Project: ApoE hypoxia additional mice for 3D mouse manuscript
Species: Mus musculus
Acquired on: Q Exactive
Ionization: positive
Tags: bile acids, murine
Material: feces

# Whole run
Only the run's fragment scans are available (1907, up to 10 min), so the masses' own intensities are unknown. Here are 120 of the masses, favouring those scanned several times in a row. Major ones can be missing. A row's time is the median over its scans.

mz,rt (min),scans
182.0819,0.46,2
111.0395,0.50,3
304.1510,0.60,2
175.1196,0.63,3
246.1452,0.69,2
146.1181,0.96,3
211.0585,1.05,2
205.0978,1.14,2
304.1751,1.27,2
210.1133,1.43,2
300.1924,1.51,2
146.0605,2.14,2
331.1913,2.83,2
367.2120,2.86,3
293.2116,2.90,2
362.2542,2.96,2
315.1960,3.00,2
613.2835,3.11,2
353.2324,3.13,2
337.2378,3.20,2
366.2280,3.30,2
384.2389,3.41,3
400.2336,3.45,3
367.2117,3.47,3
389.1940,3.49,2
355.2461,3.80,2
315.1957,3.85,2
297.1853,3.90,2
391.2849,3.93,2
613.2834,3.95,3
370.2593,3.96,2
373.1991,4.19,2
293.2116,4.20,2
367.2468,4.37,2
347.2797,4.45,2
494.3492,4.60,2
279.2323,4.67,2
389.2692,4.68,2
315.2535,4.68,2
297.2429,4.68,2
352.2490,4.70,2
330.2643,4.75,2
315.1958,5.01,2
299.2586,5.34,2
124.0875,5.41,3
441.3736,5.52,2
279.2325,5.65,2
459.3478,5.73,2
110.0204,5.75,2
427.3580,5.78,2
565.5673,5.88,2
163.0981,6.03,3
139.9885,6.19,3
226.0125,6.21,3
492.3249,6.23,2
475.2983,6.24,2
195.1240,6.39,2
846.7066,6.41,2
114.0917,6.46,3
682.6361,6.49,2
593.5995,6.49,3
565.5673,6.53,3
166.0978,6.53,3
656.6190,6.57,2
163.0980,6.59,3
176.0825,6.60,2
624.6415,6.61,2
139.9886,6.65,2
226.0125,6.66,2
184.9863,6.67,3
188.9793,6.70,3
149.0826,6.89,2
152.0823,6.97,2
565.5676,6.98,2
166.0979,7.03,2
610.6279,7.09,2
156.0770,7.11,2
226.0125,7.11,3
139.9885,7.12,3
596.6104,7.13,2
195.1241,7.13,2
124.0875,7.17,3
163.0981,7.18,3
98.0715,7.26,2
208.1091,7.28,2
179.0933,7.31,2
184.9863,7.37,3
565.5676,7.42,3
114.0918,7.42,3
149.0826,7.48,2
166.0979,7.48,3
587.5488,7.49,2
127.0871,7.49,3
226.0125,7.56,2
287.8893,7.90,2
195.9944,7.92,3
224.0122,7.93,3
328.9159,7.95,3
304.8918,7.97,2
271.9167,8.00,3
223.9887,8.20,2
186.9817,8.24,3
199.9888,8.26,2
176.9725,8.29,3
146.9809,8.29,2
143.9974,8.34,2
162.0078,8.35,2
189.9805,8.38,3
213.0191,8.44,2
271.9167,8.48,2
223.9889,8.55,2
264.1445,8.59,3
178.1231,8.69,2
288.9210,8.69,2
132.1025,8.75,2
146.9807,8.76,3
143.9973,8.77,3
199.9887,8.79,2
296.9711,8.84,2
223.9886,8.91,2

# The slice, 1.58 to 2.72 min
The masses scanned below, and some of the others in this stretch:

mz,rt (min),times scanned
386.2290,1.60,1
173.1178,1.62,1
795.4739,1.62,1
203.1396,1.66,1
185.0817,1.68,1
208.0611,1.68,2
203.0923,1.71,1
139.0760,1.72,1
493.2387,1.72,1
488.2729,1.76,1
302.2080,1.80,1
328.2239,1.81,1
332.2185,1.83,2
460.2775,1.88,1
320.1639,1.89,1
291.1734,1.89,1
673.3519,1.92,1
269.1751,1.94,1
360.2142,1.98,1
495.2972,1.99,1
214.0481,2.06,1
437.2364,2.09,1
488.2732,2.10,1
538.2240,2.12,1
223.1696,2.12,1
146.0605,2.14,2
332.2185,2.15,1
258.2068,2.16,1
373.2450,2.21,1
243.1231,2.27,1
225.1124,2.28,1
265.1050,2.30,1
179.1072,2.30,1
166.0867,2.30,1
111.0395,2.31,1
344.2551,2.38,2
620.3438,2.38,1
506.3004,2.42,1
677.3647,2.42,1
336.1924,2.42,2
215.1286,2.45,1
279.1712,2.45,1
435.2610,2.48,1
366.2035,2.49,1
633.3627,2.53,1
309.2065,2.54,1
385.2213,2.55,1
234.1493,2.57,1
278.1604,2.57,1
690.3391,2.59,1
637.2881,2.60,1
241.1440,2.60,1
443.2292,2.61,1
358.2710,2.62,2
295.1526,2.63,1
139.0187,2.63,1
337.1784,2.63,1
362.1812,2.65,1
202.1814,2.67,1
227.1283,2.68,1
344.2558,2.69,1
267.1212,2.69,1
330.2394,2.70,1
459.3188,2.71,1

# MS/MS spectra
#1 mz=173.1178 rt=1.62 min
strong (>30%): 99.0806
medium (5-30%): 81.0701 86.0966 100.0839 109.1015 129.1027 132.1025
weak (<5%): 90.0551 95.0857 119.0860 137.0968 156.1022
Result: Fragments with one fitting formula: 132.1025 C6H14NO2+, 129.1027 C6H13N2O+, 109.1015 C8H13+, 99.0806 C6H11O+, 81.0701 C6H9+. Formula: undetermined. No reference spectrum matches.

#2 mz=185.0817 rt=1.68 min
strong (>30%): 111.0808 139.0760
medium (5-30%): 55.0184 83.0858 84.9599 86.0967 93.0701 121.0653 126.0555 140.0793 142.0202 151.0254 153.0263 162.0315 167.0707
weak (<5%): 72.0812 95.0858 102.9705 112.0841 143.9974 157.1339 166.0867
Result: Mass differences fit CH2O2 to 139.0760, C2H2O3 to 111.0808. Fragments with one fitting formula: 139.0760 C8H11O2+, 126.0555 C6H8NO2+, 121.0653 C8H9O+, 111.0808 C7H11O+, 93.0701 C7H9+, 83.0858 C6H11+, 55.0184 C3H3O+. Formula: undetermined. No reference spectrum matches.

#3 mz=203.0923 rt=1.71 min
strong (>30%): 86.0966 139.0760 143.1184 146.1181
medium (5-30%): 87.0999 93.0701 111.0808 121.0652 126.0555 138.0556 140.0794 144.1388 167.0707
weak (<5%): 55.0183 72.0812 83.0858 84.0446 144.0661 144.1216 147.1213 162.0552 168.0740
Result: Mass differences fit 2 H2O to 167.0707, CH2O2 + H2O to 139.0760. Fragments with one fitting formula: 139.0760 C8H11O2+, 138.0556 C7H8NO2+, 126.0555 C6H8NO2+, 111.0808 C7H11O+, 93.0701 C7H9+. Formula: undetermined. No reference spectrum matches.

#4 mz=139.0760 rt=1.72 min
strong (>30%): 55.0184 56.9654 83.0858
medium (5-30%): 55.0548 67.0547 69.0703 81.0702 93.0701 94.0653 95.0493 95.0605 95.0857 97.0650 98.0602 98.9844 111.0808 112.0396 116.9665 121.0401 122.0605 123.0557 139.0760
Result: Composition C8H11O2+; not identified further.

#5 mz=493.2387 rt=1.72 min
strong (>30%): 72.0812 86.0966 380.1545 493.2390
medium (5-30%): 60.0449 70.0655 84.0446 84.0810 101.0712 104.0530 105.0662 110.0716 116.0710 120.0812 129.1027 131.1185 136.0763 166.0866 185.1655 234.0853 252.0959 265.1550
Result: Tentative composition C20H34N6NaO7+.
Assigned peaks:
- 60.0449 = C2H6NO+
- 70.0655 = C4H8N+
- 72.0812 = C4H10N+
- 84.0446 = C4H6NO+
- 84.0810 = C5H10N+
- 86.0966 = C5H12N+
- 101.0712 = C4H9N2O+
- 105.0662 = C3H9N2O2+
- 110.0716 = C5H8N3+
- 116.0710 = C5H10NO2+
- 120.0812 = C8H10N+
- 129.1027 = C6H13N2O+
- 131.1185 = C6H15N2O+
- 136.0763 = C8H10NO+
- 166.0866 = C9H12NO2+
- 185.1655 = C10H21N2O+
- 234.0853 = C9H13N3NaO3+
- 252.0959 = C9H15N3NaO4+
- 265.1550 = C14H21N2O3+
- 380.1545 = C14H23N5NaO6+
- 493.2390 = precursor

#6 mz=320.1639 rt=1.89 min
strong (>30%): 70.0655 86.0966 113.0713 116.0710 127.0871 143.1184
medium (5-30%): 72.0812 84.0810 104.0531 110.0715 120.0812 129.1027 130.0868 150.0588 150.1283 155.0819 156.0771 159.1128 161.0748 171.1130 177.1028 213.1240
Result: Tentative composition C13H26N3O4S+.
Candidates for C13H25N3O4S [M+H]+, with the chance of each:
- Gly-Met-Ile, CCC(C)C(NC(=O)C(CCSC)NC(=O)CN)C(=O)O, p=0.12
- none of these, p=0.88
Assigned peaks:
- 70.0655 = C4H8N+
- 72.0812 = C4H10N+
- 84.0810 = C5H10N+
- 86.0966 = C5H12N+
- 104.0531 = C4H10NS+
- 110.0715 = C5H8N3+
- 113.0713 = C5H9N2O+
- 116.0710 = C5H10NO2+
- 120.0812 = C8H10N+
- 127.0871 = C6H11N2O+
- 129.1027 = C6H13N2O+
- 130.0868 = C6H12NO2+
- 143.1184 = C7H15N2O+
- 150.0588 = C5H12NO2S+
- 150.1283 = C10H16N+
- 155.0819 = C7H11N2O2+
- 156.0771 = C6H10N3O2+
- 159.1128 = C7H15N2O2+
- 161.0748 = C6H13N2OS+
- 171.1130 = C8H15N2O2+
- 177.1028 = C10H13N2O+
- 213.1240 = C10H17N2O3+

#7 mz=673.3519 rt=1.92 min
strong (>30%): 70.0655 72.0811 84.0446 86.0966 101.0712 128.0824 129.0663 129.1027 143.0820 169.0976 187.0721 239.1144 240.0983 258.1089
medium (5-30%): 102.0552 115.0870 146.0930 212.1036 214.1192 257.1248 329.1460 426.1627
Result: Likely formula C28H48N8O11 ([M+H]+, ion C28H49N8O11+). This scan alone may not settle the call.
Assigned peaks:
- 70.0655 = C4H8N+
- 72.0811 = C4H10N+
- 84.0446 = C4H6NO+
- 86.0966 = C5H12N+
- 101.0712 = C4H9N2O+
- 102.0552 = C4H8NO2+
- 115.0870 = C5H11N2O+
- 128.0824 = C5H10N3O+
- 129.0663 = C5H9N2O2+
- 129.1027 = C6H13N2O+
- 143.0820 = C6H11N2O2+
- 146.0930 = C5H12N3O2+
- 169.0976 = C8H13N2O2+
- 187.0721 = C7H11N2O4+
- 212.1036 = C9H14N3O3+
- 214.1192 = C9H16N3O3+
- 239.1144 = C10H15N4O3+
- 240.0983 = C10H14N3O4+
- 258.1089 = C10H16N3O5+
- 426.1627 = C17H24N5O8+

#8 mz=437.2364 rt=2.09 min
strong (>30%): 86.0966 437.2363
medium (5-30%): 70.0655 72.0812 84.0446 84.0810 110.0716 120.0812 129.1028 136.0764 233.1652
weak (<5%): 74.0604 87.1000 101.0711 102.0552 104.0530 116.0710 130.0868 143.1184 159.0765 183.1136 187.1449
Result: Fragments with one fitting formula: 159.0765 C6H11N2O3+, 143.1184 C7H15N2O+, 136.0764 C8H10NO+, 130.0868 C6H12NO2+, 129.1028 C6H13N2O+, 120.0812 C8H10N+, 116.0710 C5H10NO2+, 110.0716 C5H8N3+, 102.0552 C4H8NO2+, 101.0711 C4H9N2O+, 86.0966 C5H12N+, 84.0810 C5H10N+, 84.0446 C4H6NO+, 74.0604 C3H8NO+, 72.0812 C4H10N+, 70.0655 C4H8N+. Commonly read as 136.0764 (tyrosine immonium), 120.0812 (phenylalanine immonium), 110.0716 (histidine immonium), though other structures fit. Formula candidates: C16H33N6O8+, score 0.24. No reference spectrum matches.

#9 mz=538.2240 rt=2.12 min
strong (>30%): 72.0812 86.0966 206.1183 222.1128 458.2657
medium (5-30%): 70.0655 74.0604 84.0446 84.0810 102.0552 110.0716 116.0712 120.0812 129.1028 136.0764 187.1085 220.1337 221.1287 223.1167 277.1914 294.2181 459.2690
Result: Tentative composition C25H36N3O8S+.
Assigned peaks:
- 70.0655 = C4H8N+
- 72.0812 = C4H10N+
- 74.0604 = C3H8NO+
- 84.0446 = C4H6NO+
- 84.0810 = C5H10N+
- 86.0966 = C5H12N+
- 102.0552 = C4H8NO2+
- 110.0716 = C5H8N3+
- 116.0712 = C5H10NO2+
- 120.0812 = C8H10N+
- 129.1028 = C6H13N2O+
- 136.0764 = C8H10NO+
- 187.1085 = C8H15N2O3+
- 206.1183 = C12H16NO2+
- 220.1337 = C13H18NO2+
- 221.1287 = C12H17N2O2+
- 222.1128 = C12H16NO3+
- 277.1914 = C16H25N2O2+
- 294.2181 = C16H28N3O2+
- 458.2657 = C25H36N3O5+ (SO3 lost)

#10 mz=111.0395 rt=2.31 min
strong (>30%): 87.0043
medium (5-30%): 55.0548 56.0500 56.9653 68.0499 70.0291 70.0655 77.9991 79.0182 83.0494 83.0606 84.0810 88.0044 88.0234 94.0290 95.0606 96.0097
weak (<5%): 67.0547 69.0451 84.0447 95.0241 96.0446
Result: Formula: undetermined. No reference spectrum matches.

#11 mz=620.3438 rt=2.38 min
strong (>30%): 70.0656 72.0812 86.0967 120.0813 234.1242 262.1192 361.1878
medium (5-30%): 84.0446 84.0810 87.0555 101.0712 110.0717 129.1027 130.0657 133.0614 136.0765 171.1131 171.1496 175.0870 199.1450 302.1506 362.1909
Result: Fragments with one fitting formula: 171.1496 C9H19N2O+, 171.1131 C8H15N2O2+, 136.0765 C8H10NO+, 130.0657 C9H8N+, 129.1027 C6H13N2O+, 120.0813 C8H10N+, 110.0717 C5H8N3+, 101.0712 C4H9N2O+, 87.0555 C3H7N2O+, 86.0967 C5H12N+, 84.0810 C5H10N+, 84.0446 C4H6NO+, 72.0812 C4H10N+, 70.0656 C4H8N+. Commonly read as 136.0765 (tyrosine immonium), 120.0813 (phenylalanine immonium), 110.0717 (histidine immonium), though other structures fit. Formula: undetermined. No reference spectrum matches.

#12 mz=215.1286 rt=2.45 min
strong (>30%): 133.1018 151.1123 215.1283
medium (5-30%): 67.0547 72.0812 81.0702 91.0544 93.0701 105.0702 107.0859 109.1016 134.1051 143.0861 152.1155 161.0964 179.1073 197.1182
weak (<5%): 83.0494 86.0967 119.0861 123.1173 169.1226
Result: Tentatively the lipid FA 11:2;O2 (C11H18O4, [M+H]+).
Assigned peaks:
- 67.0547 = C5H7+
- 81.0702 = C6H9+
- 91.0544 = C7H7+
- 93.0701 = C7H9+
- 105.0702 = C8H9+
- 107.0859 = C8H11+
- 109.1016 = C8H13+
- 119.0861 = C9H11+
- 123.1173 = C9H15+ (C2H4O4 lost)
- 133.1018 = C10H13+
- 143.0861 = C11H11+
- 151.1123 = C10H15O+ (CH2O2 + H2O lost)
- 161.0964 = C11H13O+ (3 H2O lost)
- 169.1226 = C10H17O2+ (CH2O2 lost)
- 179.1073 = C11H15O2+ (2 H2O lost)
- 197.1182 = C11H17O3+ (H2O lost)
- 215.1283 = precursor

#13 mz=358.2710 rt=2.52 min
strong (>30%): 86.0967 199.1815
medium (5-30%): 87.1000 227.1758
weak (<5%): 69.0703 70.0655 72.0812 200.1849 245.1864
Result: Likely formula C18H35N3O4 ([M+H]+, ion C18H36N3O4+).
Candidates for C18H35N3O4 [M+H]+, with the chance of each:
- Leu-leu-leu, CC(C)CC(N)C(=O)NC(CC(C)C)C(=O)NC(CC(C)C)C(=O)O, p=0.15
- Ile-Ile-Ile, CCC(C)C(N)C(=O)NC(C(=O)NC(C(=O)O)C(C)CC)C(C)CC, p=0.04
- none of these, p=0.81
Assigned peaks:
- 86.0967 = C5H12N+
- 199.1815 = C11H23N2O+
- 227.1758 = C12H23N2O2+
- 245.1864 = C12H25N2O3+

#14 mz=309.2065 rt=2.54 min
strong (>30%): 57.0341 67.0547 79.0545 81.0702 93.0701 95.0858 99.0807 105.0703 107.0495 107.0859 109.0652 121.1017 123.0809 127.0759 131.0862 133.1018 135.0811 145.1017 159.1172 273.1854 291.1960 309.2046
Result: Mass differences fit H2O to 291.1960, 2 H2O to 273.1854. Fragments with one fitting formula: 159.1172 C12H15+, 145.1017 C11H13+, 135.0811 C9H11O+, 133.1018 C10H13+, 131.0862 C10H11+, 127.0759 C7H11O2+, 123.0809 C8H11O+, 109.0652 C7H9O+, 107.0859 C8H11+, 107.0495 C7H7O+, 105.0703 C8H9+, 99.0807 C6H11O+, 95.0858 C7H11+, 93.0701 C7H9+, 81.0702 C6H9+, 79.0545 C6H7+, 67.0547 C5H7+, 57.0341 C3H5O+. Formula: undetermined. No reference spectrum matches.

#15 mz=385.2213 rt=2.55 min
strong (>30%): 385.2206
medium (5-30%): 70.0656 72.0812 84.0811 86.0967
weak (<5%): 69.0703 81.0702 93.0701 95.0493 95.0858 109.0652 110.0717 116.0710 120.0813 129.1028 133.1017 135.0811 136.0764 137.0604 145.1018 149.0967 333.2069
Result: Fragments with one fitting formula: 149.0967 C10H13O+, 145.1018 C11H13+, 137.0604 C8H9O2+, 136.0764 C8H10NO+, 135.0811 C9H11O+, 133.1017 C10H13+, 129.1028 C6H13N2O+, 120.0813 C8H10N+, 116.0710 C5H10NO2+, 110.0717 C5H8N3+, 109.0652 C7H9O+, 95.0858 C7H11+, 95.0493 C6H7O+, 93.0701 C7H9+, 86.0967 C5H12N+, 84.0811 C5H10N+, 81.0702 C6H9+, 72.0812 C4H10N+, 70.0656 C4H8N+, 69.0703 C5H9+. Commonly read as 136.0764 (tyrosine immonium), 120.0813 (phenylalanine immonium), 110.0717 (histidine immonium), though other structures fit. Formula candidates: C19H30N4NaO3+, score 0.13. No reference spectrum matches.

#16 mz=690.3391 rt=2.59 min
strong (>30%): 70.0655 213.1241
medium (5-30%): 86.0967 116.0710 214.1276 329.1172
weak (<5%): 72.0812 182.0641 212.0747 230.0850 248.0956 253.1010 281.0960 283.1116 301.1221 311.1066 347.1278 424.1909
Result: Likely formula C30H51N5O11S ([M+H]+, ion C30H52N5O11S+).
Candidates for C30H51N5O11S [M+H]+, with the chance of each:
- CSCCC(NCC(=O)C(O)C(O)C(O)CO)C(=O)NC(C)C(=O)NC(CC(C)C)C(=O)N1CCCC1C(=O)N1CCCC1C(=O)O (in silico), p=0.20
- none of these, p=0.80
Assigned peaks:
- 70.0655 = C4H8N+
- 86.0967 = C5H12N+
- 116.0710 = C5H10NO2+
- 213.1241 = C10H17N2O3+
- 301.1221 = C13H21N2O4S+
- 311.1066 = C14H19N2O4S+
- 329.1172 = C14H21N2O5S+

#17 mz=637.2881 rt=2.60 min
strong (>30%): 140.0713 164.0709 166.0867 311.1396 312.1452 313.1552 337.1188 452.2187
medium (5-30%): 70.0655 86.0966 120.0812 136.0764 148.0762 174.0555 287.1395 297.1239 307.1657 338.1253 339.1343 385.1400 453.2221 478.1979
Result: Tentative composition C33H41N4O9+.
Assigned peaks:
- 70.0655 = C4H8N+
- 86.0966 = C5H12N+
- 120.0812 = C8H10N+
- 136.0764 = C8H10NO+
- 140.0713 = C7H10NO2+
- 148.0762 = C9H10NO+
- 164.0709 = C9H10NO2+
- 166.0867 = C9H12NO2+
- 174.0555 = C10H8NO2+
- 287.1395 = C16H19N2O3+
- 297.1239 = C17H17N2O3+
- 307.1657 = C16H23N2O4+
- 311.1396 = C18H19N2O3+
- 313.1552 = C18H21N2O3+
- 337.1188 = C19H17N2O4+
- 338.1253 = C16H20NO7+
- 339.1343 = C19H19N2O4+
- 385.1400 = C20H21N2O6+
- 452.2187 = C25H30N3O5+
- 478.1979 = C26H28N3O6+

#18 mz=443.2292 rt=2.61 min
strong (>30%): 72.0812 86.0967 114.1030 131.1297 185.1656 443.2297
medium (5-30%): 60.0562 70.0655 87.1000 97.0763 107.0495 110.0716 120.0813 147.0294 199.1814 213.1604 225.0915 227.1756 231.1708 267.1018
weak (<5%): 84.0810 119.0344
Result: Likely formula C23H30N4O5 ([M+H]+, ion C23H31N4O5+). This scan alone may not settle the call.
Assigned peaks:
- 70.0655 = C4H8N+
- 72.0812 = C4H10N+
- 84.0810 = C5H10N+
- 86.0967 = C5H12N+
- 97.0763 = C5H9N2+
- 107.0495 = C7H7O+
- 110.0716 = C5H8N3+
- 114.1030 = C5H12N3+
- 119.0344 = C4H7O4+
- 120.0813 = C8H10N+
- 131.1297 = C5H15N4+
- 147.0294 = C5H7O5+
- 185.1656 = C10H21N2O+
- 199.1814 = C11H23N2O+
- 213.1604 = C11H21N2O2+
- 225.0915 = C15H13O2+
- 227.1756 = C12H23N2O2+
- 231.1708 = C11H23N2O3+
- 267.1018 = C17H15O3+
- 443.2297 = precursor

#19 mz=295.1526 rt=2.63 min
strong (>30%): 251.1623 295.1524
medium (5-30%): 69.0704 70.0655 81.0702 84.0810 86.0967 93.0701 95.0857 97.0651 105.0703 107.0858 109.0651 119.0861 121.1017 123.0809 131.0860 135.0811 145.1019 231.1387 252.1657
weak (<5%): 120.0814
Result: Mass differences fit CO2 to 251.1623. Fragments with one fitting formula: 145.1019 C11H13+, 131.0860 C10H11+, 123.0809 C8H11O+, 119.0861 C9H11+, 109.0651 C7H9O+, 107.0858 C8H11+, 105.0703 C8H9+, 97.0651 C6H9O+, 95.0857 C7H11+, 93.0701 C7H9+, 86.0967 C5H12N+, 84.0810 C5H10N+, 81.0702 C6H9+, 70.0655 C4H8N+, 69.0704 C5H9+. Formula: undetermined. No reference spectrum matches.

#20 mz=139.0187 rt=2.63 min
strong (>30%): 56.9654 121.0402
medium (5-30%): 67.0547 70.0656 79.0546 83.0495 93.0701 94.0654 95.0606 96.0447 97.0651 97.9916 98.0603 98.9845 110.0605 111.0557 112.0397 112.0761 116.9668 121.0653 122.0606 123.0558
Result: Formula: undetermined. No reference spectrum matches.

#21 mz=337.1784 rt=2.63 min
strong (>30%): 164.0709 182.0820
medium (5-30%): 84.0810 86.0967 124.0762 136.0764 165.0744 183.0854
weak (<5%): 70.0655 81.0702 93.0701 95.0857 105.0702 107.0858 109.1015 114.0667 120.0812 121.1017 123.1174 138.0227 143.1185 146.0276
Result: Fragments with one fitting formula: 136.0764 C8H10NO+, 124.0762 C7H10NO+, 86.0967 C5H12N+, 84.0810 C5H10N+. Formula: undetermined. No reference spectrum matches.

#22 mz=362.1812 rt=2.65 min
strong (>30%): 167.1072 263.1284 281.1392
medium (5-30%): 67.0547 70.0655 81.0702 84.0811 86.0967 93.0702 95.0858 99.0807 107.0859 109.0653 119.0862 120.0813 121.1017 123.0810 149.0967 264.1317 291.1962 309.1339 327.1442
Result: Tentative composition C16H28NO8+.
Assigned peaks:
- 67.0547 = C5H7+
- 81.0702 = C6H9+
- 93.0702 = C7H9+
- 95.0858 = C7H11+
- 99.0807 = C6H11O+
- 107.0859 = C8H11+
- 109.0653 = C7H9O+
- 119.0862 = C9H11+
- 123.0810 = C8H11O+
- 149.0967 = C10H13O+
- 167.1072 = C10H15O2+
- 263.1284 = C15H19O4+
- 281.1392 = C15H21O5+
- 309.1339 = C16H21O6+ (2 H2O + NH3 lost)
- 327.1442 = C16H23O7+ (H2O + NH3 lost)

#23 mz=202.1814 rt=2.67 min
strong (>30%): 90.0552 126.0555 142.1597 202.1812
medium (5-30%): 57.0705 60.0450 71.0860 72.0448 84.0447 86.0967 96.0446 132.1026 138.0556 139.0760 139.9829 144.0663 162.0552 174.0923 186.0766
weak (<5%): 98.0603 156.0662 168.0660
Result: Likely formula C11H23NO2 ([M+H]+, ion C11H24NO2+).
Assigned peaks:
- 57.0705 = C4H9+
- 60.0450 = C2H6NO+
- 71.0860 = C5H11+
- 72.0448 = C3H6NO+
- 84.0447 = C4H6NO+
- 86.0967 = C5H12N+
- 90.0552 = C3H8NO2+
- 98.0603 = C5H8NO+
- 132.1026 = C6H14NO2+ (C5H10 lost)
- 142.1597 = C9H20N+ (C2H4O2 lost)
- 202.1812 = precursor

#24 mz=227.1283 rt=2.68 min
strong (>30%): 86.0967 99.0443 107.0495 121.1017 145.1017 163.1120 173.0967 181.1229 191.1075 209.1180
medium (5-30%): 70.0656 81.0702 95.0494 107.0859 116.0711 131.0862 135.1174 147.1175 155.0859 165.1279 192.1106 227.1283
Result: Mass differences fit 2 H2O to 191.1075, CH2O2 to 181.1229, 3 H2O to 173.0967, CH2O2 + H2O to 163.1120. Fragments with one fitting formula: 165.1279 C11H17O+, 163.1120 C11H15O+, 147.1175 C11H15+, 135.1174 C10H15+, 107.0859 C8H11+, 107.0495 C7H7O+, 99.0443 C5H7O2+, 95.0494 C6H7O+, 86.0967 C5H12N+, 81.0702 C6H9+, 70.0656 C4H8N+. Commonly read as 86.0967 (leucine or isoleucine immonium), 70.0656 (proline immonium), though other structures fit. Formula: undetermined. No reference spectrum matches.

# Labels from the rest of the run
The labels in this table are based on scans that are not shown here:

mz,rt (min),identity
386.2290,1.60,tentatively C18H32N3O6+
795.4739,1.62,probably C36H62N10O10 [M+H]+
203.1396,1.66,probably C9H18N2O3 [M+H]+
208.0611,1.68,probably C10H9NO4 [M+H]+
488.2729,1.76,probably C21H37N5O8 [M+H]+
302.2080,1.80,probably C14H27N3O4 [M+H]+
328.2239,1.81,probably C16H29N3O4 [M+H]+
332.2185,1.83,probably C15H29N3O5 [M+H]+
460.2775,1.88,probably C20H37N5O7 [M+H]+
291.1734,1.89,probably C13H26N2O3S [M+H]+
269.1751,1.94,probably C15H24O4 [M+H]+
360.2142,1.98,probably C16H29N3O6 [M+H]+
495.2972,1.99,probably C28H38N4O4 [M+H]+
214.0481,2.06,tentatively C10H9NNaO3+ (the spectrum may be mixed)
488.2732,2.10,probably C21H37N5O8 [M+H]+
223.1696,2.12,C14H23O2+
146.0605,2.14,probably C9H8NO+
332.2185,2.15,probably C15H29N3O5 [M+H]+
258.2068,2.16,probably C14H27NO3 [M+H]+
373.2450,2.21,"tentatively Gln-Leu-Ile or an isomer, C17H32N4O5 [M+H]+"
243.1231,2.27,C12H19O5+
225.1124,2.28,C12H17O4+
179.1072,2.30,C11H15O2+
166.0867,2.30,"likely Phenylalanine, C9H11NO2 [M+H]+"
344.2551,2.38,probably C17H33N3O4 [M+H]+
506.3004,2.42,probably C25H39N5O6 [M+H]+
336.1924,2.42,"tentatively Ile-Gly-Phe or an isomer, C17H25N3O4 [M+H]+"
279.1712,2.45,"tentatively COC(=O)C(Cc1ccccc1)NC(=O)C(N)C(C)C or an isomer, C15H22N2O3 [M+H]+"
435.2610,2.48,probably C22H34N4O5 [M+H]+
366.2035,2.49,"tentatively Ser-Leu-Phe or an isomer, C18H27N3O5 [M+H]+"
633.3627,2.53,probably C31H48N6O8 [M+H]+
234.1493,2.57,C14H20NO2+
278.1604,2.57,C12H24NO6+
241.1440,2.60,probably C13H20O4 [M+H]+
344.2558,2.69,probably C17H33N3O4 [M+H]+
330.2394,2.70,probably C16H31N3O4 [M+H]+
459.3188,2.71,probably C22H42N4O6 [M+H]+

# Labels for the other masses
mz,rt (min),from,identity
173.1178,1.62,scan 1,unassigned
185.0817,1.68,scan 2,unassigned
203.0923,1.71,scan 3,unassigned
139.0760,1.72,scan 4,probably C8H11O2+
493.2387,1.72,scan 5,tentatively C20H34N6NaO7+
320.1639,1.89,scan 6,tentatively C13H26N3O4S+
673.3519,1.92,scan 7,probably C28H48N8O11 [M+H]+
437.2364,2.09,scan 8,unassigned
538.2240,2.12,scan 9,tentatively C25H36N3O8S+
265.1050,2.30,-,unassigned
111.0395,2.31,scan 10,unassigned
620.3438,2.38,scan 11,unassigned
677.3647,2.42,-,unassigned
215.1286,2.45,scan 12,"tentatively FA 11:2;O2, C11H18O4 [M+H]+"
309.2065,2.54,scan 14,unassigned
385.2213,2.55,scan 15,unassigned
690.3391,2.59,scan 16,probably C30H51N5O11S [M+H]+
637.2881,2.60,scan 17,tentatively C33H41N4O9+
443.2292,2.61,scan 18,probably C23H30N4O5 [M+H]+
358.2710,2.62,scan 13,probably C18H35N3O4 [M+H]+
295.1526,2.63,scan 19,unassigned
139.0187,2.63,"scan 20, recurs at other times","unassigned (perhaps background, or a peak's tail)"
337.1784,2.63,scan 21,unassigned
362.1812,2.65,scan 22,tentatively C16H28NO8+
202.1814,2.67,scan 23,probably C11H23NO2 [M+H]+
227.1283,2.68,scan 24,unassigned
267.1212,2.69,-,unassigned